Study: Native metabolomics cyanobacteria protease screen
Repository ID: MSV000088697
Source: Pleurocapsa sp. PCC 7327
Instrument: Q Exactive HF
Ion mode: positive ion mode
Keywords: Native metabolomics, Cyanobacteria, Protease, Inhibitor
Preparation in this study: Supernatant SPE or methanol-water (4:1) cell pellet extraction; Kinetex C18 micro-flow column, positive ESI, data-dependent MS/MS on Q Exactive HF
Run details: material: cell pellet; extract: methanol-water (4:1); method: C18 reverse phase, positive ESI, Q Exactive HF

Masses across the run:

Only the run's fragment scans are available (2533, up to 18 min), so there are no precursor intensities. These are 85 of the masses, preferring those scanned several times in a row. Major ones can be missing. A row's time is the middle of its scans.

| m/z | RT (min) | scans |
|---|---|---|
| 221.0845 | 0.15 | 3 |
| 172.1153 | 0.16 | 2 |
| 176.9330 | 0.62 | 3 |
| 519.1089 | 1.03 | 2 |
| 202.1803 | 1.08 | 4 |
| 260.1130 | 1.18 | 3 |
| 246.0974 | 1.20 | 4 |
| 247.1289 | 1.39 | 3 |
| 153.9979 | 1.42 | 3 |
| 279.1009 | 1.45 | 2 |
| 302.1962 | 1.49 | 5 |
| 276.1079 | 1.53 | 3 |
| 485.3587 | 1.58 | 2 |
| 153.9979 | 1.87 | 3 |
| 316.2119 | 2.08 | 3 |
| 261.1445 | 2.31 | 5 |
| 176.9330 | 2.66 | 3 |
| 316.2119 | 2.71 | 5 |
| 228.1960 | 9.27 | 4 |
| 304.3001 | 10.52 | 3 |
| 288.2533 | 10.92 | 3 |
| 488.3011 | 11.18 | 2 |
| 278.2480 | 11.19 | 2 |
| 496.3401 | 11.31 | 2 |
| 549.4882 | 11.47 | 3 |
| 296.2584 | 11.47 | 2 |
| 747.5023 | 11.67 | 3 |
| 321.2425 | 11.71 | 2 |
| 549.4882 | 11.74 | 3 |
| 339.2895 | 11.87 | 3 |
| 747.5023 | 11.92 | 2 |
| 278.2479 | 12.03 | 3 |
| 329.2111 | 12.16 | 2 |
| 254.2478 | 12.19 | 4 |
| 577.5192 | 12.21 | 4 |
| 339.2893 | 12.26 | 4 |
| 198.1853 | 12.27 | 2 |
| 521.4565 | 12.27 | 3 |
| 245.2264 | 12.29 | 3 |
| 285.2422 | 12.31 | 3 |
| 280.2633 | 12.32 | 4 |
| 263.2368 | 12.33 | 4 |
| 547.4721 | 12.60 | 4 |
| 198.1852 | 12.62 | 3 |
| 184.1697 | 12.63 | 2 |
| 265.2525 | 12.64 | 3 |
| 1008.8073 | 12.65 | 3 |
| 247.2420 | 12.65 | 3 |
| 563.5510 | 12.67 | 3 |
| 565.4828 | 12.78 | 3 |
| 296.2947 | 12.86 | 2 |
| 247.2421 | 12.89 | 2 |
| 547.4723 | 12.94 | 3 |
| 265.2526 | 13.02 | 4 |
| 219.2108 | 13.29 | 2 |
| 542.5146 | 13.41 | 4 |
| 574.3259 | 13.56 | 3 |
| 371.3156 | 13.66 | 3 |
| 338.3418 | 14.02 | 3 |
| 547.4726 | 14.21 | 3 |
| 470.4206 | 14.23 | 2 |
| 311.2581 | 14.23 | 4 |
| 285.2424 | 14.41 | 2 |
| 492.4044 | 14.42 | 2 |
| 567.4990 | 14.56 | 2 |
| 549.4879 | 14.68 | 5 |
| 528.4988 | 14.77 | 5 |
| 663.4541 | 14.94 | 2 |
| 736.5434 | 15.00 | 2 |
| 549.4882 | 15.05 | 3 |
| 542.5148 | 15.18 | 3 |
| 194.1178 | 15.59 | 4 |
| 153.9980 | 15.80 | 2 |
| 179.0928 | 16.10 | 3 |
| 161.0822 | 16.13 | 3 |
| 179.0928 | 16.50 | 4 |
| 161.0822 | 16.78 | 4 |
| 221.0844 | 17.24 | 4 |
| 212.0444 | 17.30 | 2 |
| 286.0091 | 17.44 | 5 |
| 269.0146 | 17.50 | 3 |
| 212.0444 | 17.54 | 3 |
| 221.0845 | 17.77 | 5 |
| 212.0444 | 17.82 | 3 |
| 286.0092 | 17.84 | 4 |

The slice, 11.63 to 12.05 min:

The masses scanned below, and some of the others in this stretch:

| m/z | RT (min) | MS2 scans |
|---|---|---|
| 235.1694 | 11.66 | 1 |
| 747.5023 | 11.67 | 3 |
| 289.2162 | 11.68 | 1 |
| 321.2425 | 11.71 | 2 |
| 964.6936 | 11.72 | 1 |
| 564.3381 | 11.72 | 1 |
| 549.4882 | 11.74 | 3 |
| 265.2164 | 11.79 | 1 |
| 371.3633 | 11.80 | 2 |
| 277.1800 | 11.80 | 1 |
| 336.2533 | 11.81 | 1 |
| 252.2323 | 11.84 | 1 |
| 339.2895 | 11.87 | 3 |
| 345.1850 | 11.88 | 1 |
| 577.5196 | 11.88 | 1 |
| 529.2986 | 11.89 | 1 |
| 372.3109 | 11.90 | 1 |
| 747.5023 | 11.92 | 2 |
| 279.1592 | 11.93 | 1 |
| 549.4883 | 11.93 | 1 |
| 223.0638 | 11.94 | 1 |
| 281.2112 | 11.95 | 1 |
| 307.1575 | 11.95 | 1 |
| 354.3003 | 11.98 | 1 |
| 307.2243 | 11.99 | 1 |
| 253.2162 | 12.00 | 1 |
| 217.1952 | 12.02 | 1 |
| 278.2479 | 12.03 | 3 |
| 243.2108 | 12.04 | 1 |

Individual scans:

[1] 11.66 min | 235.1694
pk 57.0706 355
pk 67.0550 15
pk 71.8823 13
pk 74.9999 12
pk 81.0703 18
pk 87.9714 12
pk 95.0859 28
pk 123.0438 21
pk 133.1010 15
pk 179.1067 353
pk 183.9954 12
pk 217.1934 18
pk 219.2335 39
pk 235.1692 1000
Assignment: [M+H]+ of C15H22O2; a weak lead is 3,5-Ditert-butyl-4-hydroxybenzaldehyde, CC(C)(C)c1cc(C=O)cc(C(C)(C)C)c1O or something close to it.
Peak formulas, by exact mass: 235.1692: C15H23O2+ precursor | 179.1067: C11H15O2+ loss of C4H8 | 133.1010: C10H13+ | 123.0438: C7H7O2+ | 95.0859: C7H11+ | 81.0703: C6H9+ | 67.0550: C5H7+ | 57.0706: C4H9+
Ranked candidates for C15H22O2 [M+H]+: 3,5-Ditert-butyl-4-hydroxybenzaldehyde, CC(C)(C)c1cc(C=O)cc(C(C)(C)C)c1O: 43% | 3,5-Di-tert-butylsalicylaldehyde, CC(C)(C)c1cc(C=O)c(O)c(C(C)(C)C)c1: 6% | none of these: 51%

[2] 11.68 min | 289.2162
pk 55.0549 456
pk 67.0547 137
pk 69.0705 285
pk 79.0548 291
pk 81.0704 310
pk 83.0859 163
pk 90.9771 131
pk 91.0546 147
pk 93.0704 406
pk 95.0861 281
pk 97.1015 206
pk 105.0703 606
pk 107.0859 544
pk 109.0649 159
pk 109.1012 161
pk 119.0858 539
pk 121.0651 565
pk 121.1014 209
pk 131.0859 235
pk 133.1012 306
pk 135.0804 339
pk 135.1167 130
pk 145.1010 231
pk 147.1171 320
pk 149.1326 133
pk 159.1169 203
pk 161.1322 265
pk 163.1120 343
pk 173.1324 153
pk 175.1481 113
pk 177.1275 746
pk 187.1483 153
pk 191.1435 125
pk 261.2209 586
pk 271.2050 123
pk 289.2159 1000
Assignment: Composition C19H29O2+; not identified further.
Peak formulas, by exact mass: 289.2159: C19H29O2+ precursor | 191.1435: C13H19O+ loss of C6H10O | 187.1483: C14H19+ | 177.1275: C12H17O+ | 175.1481: C13H19+ | 173.1324: C13H17+ | 163.1120: C11H15O+ | 161.1322: C12H17+ | 159.1169: C12H15+ | 149.1326: C11H17+ | 147.1171: C11H15+ | 145.1010: C11H13+ | 135.1167: C10H15+ | 135.0804: C9H11O+ | 133.1012: C10H13+ | 131.0859: C10H11+ | 121.1014: C9H13+ | 121.0651: C8H9O+ | 119.0858: C9H11+ | 109.1012: C8H13+ | 109.0649: C7H9O+ | 107.0859: C8H11+ | 105.0703: C8H9+ | 97.1015: C7H13+ | 95.0861: C7H11+ | 93.0704: C7H9+ | 91.0546: C7H7+ | 83.0859: C6H11+ | 81.0704: C6H9+ | 79.0548: C6H7+ | 69.0705: C5H9+ | 67.0547: C5H7+ | 55.0549: C4H7+

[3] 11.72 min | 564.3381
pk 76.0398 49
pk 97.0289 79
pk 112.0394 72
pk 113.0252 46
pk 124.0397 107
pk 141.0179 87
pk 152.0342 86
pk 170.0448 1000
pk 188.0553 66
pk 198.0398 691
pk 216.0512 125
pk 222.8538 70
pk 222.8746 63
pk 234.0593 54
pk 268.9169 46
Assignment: Low-mass fragments fit 124.0397 C6H6NO2+, 112.0394 C5H6NO2+, 97.0289 C5H5O2+. No confident formula. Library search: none.

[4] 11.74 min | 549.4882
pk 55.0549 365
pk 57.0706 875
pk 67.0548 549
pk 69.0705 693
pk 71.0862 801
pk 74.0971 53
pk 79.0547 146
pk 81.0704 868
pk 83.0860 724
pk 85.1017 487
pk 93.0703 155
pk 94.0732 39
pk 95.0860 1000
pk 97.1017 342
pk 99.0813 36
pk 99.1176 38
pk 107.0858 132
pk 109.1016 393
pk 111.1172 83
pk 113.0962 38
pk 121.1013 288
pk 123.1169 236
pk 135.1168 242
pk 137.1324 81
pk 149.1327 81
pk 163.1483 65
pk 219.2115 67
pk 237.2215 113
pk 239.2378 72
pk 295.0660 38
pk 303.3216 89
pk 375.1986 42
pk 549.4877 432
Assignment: C35H65O4+; most likely C35H66O5 as [M+H-H2O]+. No structure assigned.
Peak formulas, by exact mass: 549.4877: C35H65O4+ precursor | 239.2378: C16H31O+ | 237.2215: C16H29O+ | 219.2115: C16H27+ | 163.1483: C12H19+ | 149.1327: C11H17+ | 137.1324: C10H17+ | 135.1168: C10H15+ | 123.1169: C9H15+ | 121.1013: C9H13+ | 111.1172: C8H15+ | 109.1016: C8H13+ | 107.0858: C8H11+ | 97.1017: C7H13+ | 95.0860: C7H11+ | 93.0703: C7H9+ | 85.1017: C6H13+ | 83.0860: C6H11+ | 81.0704: C6H9+ | 79.0547: C6H7+ | 71.0862: C5H11+ | 69.0705: C5H9+ | 67.0548: C5H7+ | 57.0706: C4H9+ | 55.0549: C4H7+

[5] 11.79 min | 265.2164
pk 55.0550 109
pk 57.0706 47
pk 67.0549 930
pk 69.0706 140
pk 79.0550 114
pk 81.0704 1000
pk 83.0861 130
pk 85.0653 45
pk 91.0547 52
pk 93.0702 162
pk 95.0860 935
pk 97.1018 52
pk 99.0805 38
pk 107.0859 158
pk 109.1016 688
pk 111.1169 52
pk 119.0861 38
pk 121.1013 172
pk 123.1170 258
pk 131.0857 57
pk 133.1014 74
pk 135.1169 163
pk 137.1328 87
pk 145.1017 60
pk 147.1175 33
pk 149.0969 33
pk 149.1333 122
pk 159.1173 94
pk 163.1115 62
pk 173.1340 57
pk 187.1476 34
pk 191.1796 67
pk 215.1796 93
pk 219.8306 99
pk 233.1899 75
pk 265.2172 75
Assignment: Tentatively the lipid FA 16:3 methyl ester (C17H28O2, [M+H]+).
Peak formulas, by exact mass: 265.2172: C17H29O2+ precursor | 233.1899: C16H25O+ loss of CH4O | 215.1796: C16H23+ | 191.1796: C14H23+ loss of C3H6O2 | 163.1115: C11H15O+ | 149.1333: C11H17+ | 145.1017: C11H13+ | 137.1328: C10H17+ | 135.1169: C10H15+ | 133.1014: C10H13+ | 131.0857: C10H11+ | 123.1170: C9H15+ | 121.1013: C9H13+ | 111.1169: C8H15+ | 109.1016: C8H13+ | 107.0859: C8H11+ | 97.1018: C7H13+ | 95.0860: C7H11+ | 93.0702: C7H9+ | 91.0547: C7H7+ | 85.0653: C5H9O+ | 83.0861: C6H11+ | 81.0704: C6H9+ | 79.0550: C6H7+ | 69.0706: C5H9+ | 67.0549: C5H7+ | 57.0706: C4H9+ | 55.0550: C4H7+

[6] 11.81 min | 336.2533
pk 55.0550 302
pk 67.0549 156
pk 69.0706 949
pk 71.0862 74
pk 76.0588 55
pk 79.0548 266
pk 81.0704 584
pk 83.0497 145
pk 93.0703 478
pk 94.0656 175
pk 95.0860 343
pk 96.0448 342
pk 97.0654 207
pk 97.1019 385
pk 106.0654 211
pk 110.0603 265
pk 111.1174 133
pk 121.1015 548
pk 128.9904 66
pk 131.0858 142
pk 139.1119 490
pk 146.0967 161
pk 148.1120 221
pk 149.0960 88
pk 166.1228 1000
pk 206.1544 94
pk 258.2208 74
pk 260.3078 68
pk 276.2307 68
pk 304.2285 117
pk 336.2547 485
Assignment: Composition C20H34NO3+; not identified further.
Peak formulas, by exact mass: 336.2547: C20H34NO3+ precursor | 304.2285: C19H30NO2+ loss of CH4O | 206.1544: C13H20NO+ | 166.1228: C10H16NO+ | 149.0960: C10H13O+ | 148.1120: C10H14N+ | 146.0967: C10H12N+ | 139.1119: C9H15O+ | 131.0858: C10H11+ | 121.1015: C9H13+ | 111.1174: C8H15+ | 110.0603: C6H8NO+ | 106.0654: C7H8N+ | 97.1019: C7H13+ | 97.0654: C6H9O+ | 96.0448: C5H6NO+ | 95.0860: C7H11+ | 94.0656: C6H8N+ | 93.0703: C7H9+ | 83.0497: C5H7O+ | 81.0704: C6H9+ | 79.0548: C6H7+ | 71.0862: C5H11+ | 69.0706: C5H9+ | 67.0549: C5H7+ | 55.0550: C4H7+

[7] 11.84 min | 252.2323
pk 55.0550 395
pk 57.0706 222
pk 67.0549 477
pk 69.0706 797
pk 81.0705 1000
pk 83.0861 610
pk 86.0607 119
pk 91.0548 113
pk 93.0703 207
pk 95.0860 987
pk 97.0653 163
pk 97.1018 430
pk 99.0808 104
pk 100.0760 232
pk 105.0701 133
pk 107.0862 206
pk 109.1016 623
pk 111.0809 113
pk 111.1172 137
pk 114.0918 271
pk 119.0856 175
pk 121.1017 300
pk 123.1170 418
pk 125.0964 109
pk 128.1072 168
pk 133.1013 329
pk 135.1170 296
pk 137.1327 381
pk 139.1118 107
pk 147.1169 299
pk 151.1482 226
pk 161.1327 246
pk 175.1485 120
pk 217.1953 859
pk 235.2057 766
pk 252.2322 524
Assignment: Tentatively the lipid FA 16:2 amide (C16H29NO, [M+H]+).
Peak formulas, by exact mass: 252.2322: C16H30NO+ precursor | 235.2057: C16H27O+ loss of NH3 | 217.1953: C16H25+ loss of H2O + NH3 | 175.1485: C13H19+ | 151.1482: C11H19+ | 139.1118: C9H15O+ | 137.1327: C10H17+ | 135.1170: C10H15+ | 133.1013: C10H13+ | 128.1072: C7H14NO+ | 125.0964: C8H13O+ | 123.1170: C9H15+ | 121.1017: C9H13+ | 119.0856: C9H11+ | 114.0918: C6H12NO+ | 111.1172: C8H15+ | 111.0809: C7H11O+ | 109.1016: C8H13+ | 107.0862: C8H11+ | 105.0701: C8H9+ | 100.0760: C5H10NO+ | 99.0808: C6H11O+ | 97.1018: C7H13+ | 97.0653: C6H9O+ | 95.0860: C7H11+ | 93.0703: C7H9+ | 91.0548: C7H7+ | 86.0607: C4H8NO+ | 83.0861: C6H11+ | 81.0705: C6H9+ | 69.0706: C5H9+ | 67.0549: C5H7+ | 57.0706: C4H9+ | 55.0550: C4H7+

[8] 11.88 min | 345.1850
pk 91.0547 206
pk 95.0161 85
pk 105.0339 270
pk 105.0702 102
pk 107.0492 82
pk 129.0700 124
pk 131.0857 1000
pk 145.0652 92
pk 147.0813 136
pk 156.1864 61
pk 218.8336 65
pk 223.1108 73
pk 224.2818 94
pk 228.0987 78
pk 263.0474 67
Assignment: Tentative composition C24H25O2+.
Peak formulas, by exact mass: 147.0813: C10H11O+ | 145.0652: C10H9O+ | 131.0857: C10H11+ | 129.0700: C10H9+ | 107.0492: C7H7O+ | 105.0702: C8H9+ | 105.0339: C7H5O+ | 91.0547: C7H7+

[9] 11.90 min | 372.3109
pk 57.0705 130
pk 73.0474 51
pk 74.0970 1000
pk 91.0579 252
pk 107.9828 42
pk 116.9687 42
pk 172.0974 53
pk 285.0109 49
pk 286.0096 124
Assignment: Composition C21H42NO4+; not identified further.
Peak formulas, by exact mass: 172.0974: C8H14NO3+ | 74.0970: C4H12N+ | 57.0705: C4H9+

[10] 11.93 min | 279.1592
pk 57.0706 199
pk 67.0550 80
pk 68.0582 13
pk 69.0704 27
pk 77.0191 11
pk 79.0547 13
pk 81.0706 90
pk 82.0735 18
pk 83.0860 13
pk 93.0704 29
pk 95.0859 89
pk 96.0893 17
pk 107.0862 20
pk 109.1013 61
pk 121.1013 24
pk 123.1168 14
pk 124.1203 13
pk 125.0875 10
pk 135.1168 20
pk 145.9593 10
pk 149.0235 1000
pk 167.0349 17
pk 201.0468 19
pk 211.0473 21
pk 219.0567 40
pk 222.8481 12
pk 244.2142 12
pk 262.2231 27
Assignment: [M+H]+ of C16H22O4; a weak lead is Dibutyl phthalate, CCCCOC(=O)c1ccccc1C(=O)OCCCC or something close to it.
Peak formulas, by exact mass: 149.0235: C8H5O3+ | 109.1013: C8H13+ | 95.0859: C7H11+ | 81.0706: C6H9+ | 67.0550: C5H7+ | 57.0706: C4H9+

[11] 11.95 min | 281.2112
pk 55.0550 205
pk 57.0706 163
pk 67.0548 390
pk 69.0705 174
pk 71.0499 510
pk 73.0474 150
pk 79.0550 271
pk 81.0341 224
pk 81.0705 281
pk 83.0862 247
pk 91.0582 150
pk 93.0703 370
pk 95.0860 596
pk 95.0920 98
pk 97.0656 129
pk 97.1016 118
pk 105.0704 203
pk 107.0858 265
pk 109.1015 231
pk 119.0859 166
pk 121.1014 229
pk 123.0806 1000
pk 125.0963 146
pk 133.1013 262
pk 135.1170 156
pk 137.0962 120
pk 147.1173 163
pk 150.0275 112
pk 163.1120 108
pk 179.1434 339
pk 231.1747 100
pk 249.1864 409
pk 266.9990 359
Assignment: Composition C17H29O3+; not identified further.
Peak formulas, by exact mass: 249.1864: C16H25O2+ loss of CH4O | 231.1747: C16H23O+ | 179.1434: C12H19O+ | 163.1120: C11H15O+ | 147.1173: C11H15+ | 137.0962: C9H13O+ | 135.1170: C10H15+ | 133.1013: C10H13+ | 125.0963: C8H13O+ | 123.0806: C8H11O+ | 121.1014: C9H13+ | 119.0859: C9H11+ | 109.1015: C8H13+ | 107.0858: C8H11+ | 105.0704: C8H9+ | 97.1016: C7H13+ | 97.0656: C6H9O+ | 95.0860: C7H11+ | 93.0703: C7H9+ | 83.0862: C6H11+ | 81.0705: C6H9+ | 81.0341: C5H5O+ | 79.0550: C6H7+ | 71.0499: C4H7O+ | 69.0705: C5H9+ | 67.0548: C5H7+ | 57.0706: C4H9+ | 55.0550: C4H7+

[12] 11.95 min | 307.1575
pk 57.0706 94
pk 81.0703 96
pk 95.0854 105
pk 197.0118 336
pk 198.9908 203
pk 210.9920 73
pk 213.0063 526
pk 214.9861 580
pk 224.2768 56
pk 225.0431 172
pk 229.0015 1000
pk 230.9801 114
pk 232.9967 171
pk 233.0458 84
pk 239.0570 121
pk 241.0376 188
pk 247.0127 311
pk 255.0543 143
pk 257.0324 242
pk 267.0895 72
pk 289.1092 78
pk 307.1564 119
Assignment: Low-mass fragments fit 95.0854 C7H11+, 81.0703 C6H9+. No confident formula. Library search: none.

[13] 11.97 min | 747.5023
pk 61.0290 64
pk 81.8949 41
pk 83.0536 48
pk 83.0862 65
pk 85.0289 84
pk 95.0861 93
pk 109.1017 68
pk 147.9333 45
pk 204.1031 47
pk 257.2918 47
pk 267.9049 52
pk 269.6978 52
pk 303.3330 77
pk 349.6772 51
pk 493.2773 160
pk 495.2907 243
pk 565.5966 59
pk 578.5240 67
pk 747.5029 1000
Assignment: Low-mass fragments fit 109.1017 C8H13+, 95.0861 C7H11+, 85.0289 C4H5O2+, 83.0862 C6H11+, 61.0290 C2H5O2+. No confident formula. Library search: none.

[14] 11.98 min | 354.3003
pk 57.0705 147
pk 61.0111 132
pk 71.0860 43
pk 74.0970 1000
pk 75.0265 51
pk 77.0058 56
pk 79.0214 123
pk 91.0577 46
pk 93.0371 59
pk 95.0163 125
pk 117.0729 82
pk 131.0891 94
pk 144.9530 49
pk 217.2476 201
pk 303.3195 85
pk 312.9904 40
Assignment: Tentative composition C21H40NO3+. Likely class: Fatty Acyls.
Peak formulas, by exact mass: 74.0970: C4H12N+ | 71.0860: C5H11+ | 57.0705: C4H9+

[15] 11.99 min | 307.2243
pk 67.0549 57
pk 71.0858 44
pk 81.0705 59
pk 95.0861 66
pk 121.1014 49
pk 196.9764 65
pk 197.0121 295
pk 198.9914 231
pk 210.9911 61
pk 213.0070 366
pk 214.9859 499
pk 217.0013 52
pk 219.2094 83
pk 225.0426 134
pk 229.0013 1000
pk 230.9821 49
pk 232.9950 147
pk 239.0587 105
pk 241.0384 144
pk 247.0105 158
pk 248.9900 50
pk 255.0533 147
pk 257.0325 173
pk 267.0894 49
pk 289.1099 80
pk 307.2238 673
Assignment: Composition C17H32NaO3+; not identified further. Another ion of the same compound would help confirm this. Much of the strong signal is not assigned to this ion.

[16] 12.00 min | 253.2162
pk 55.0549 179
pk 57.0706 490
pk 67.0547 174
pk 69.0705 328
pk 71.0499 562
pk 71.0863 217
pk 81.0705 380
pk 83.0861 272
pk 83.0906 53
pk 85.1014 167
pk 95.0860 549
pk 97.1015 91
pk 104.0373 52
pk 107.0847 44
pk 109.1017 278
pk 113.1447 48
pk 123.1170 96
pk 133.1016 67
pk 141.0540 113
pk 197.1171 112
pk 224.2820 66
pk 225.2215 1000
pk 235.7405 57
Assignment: Composition C16H29O2+; not identified further.
Peak formulas, by exact mass: 225.2215: C15H29O+ loss of CO | 133.1016: C10H13+ | 123.1170: C9H15+ | 109.1017: C8H13+ | 97.1015: C7H13+ | 95.0860: C7H11+ | 85.1014: C6H13+ | 83.0861: C6H11+ | 81.0705: C6H9+ | 71.0863: C5H11+ | 71.0499: C4H7O+ | 69.0705: C5H9+ | 67.0547: C5H7+ | 57.0706: C4H9+ | 55.0549: C4H7+

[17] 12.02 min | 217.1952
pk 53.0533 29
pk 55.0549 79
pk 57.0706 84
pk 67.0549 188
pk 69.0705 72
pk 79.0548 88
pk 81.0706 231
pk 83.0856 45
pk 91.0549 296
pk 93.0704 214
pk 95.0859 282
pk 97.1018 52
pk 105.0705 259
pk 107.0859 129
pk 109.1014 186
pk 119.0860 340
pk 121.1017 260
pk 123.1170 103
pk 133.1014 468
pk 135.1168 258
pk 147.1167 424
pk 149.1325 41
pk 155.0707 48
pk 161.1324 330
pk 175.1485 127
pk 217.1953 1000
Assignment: Composition C16H25+; not identified further.
Peak formulas, by exact mass: 217.1953: C16H25+ precursor | 175.1485: C13H19+ loss of C3H6 | 161.1324: C12H17+ loss of C4H8 | 149.1325: C11H17+ loss of C5H8 | 147.1167: C11H15+ loss of C5H10 | 135.1168: C10H15+ loss of C6H10 | 133.1014: C10H13+ loss of C6H12 | 123.1170: C9H15+ loss of C7H10 | 121.1017: C9H13+ loss of C7H12 | 119.0860: C9H11+ loss of C7H14 | 109.1014: C8H13+ | 107.0859: C8H11+ | 105.0705: C8H9+ | 97.1018: C7H13+ | 95.0859: C7H11+ | 93.0704: C7H9+ | 91.0549: C7H7+ | 83.0856: C6H11+ | 81.0706: C6H9+ | 79.0548: C6H7+ | 69.0705: C5H9+ | 67.0549: C5H7+ | 57.0706: C4H9+ | 55.0549: C4H7+

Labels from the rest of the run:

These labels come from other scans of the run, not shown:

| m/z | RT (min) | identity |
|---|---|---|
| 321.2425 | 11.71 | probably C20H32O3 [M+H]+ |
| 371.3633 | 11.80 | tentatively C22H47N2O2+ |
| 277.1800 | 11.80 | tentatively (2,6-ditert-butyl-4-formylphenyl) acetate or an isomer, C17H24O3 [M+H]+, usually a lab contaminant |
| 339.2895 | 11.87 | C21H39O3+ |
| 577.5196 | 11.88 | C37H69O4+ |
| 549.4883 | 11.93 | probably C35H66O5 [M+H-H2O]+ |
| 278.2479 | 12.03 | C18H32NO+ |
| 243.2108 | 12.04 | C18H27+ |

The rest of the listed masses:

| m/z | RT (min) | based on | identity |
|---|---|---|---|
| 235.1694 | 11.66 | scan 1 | tentatively 3,5-Ditert-butyl-4-hydroxybenzaldehyde or an isomer, C15H22O2 [M+H]+, usually a lab contaminant |
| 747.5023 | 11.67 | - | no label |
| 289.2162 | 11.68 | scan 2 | C19H29O2+ |
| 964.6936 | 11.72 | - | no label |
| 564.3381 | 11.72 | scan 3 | no label |
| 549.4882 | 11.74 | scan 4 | probably C35H66O5 [M+H-H2O]+ |
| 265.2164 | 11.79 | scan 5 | tentatively FA 16:3 methyl ester, C17H28O2 [M+H]+ |
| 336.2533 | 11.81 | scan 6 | C20H34NO3+ |
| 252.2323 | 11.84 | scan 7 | tentatively FA 16:2 amide, C16H29NO [M+H]+ |
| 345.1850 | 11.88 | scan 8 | tentatively C24H25O2+ |
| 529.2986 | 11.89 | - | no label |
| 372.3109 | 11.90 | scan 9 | C21H42NO4+ |
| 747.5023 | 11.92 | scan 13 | no label |
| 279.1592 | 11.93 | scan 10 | tentatively Dibutyl phthalate or an isomer, C16H22O4 [M+H]+, usually a lab contaminant |
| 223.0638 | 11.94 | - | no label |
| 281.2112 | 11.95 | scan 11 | C17H29O3+ |
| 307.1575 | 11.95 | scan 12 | no label |
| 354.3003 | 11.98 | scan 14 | tentatively C21H40NO3+ |
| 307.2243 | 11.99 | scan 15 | probably C17H32NaO3+ (the spectrum may be mixed) |
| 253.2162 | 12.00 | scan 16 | C16H29O2+ |
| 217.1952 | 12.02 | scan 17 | C16H25+ |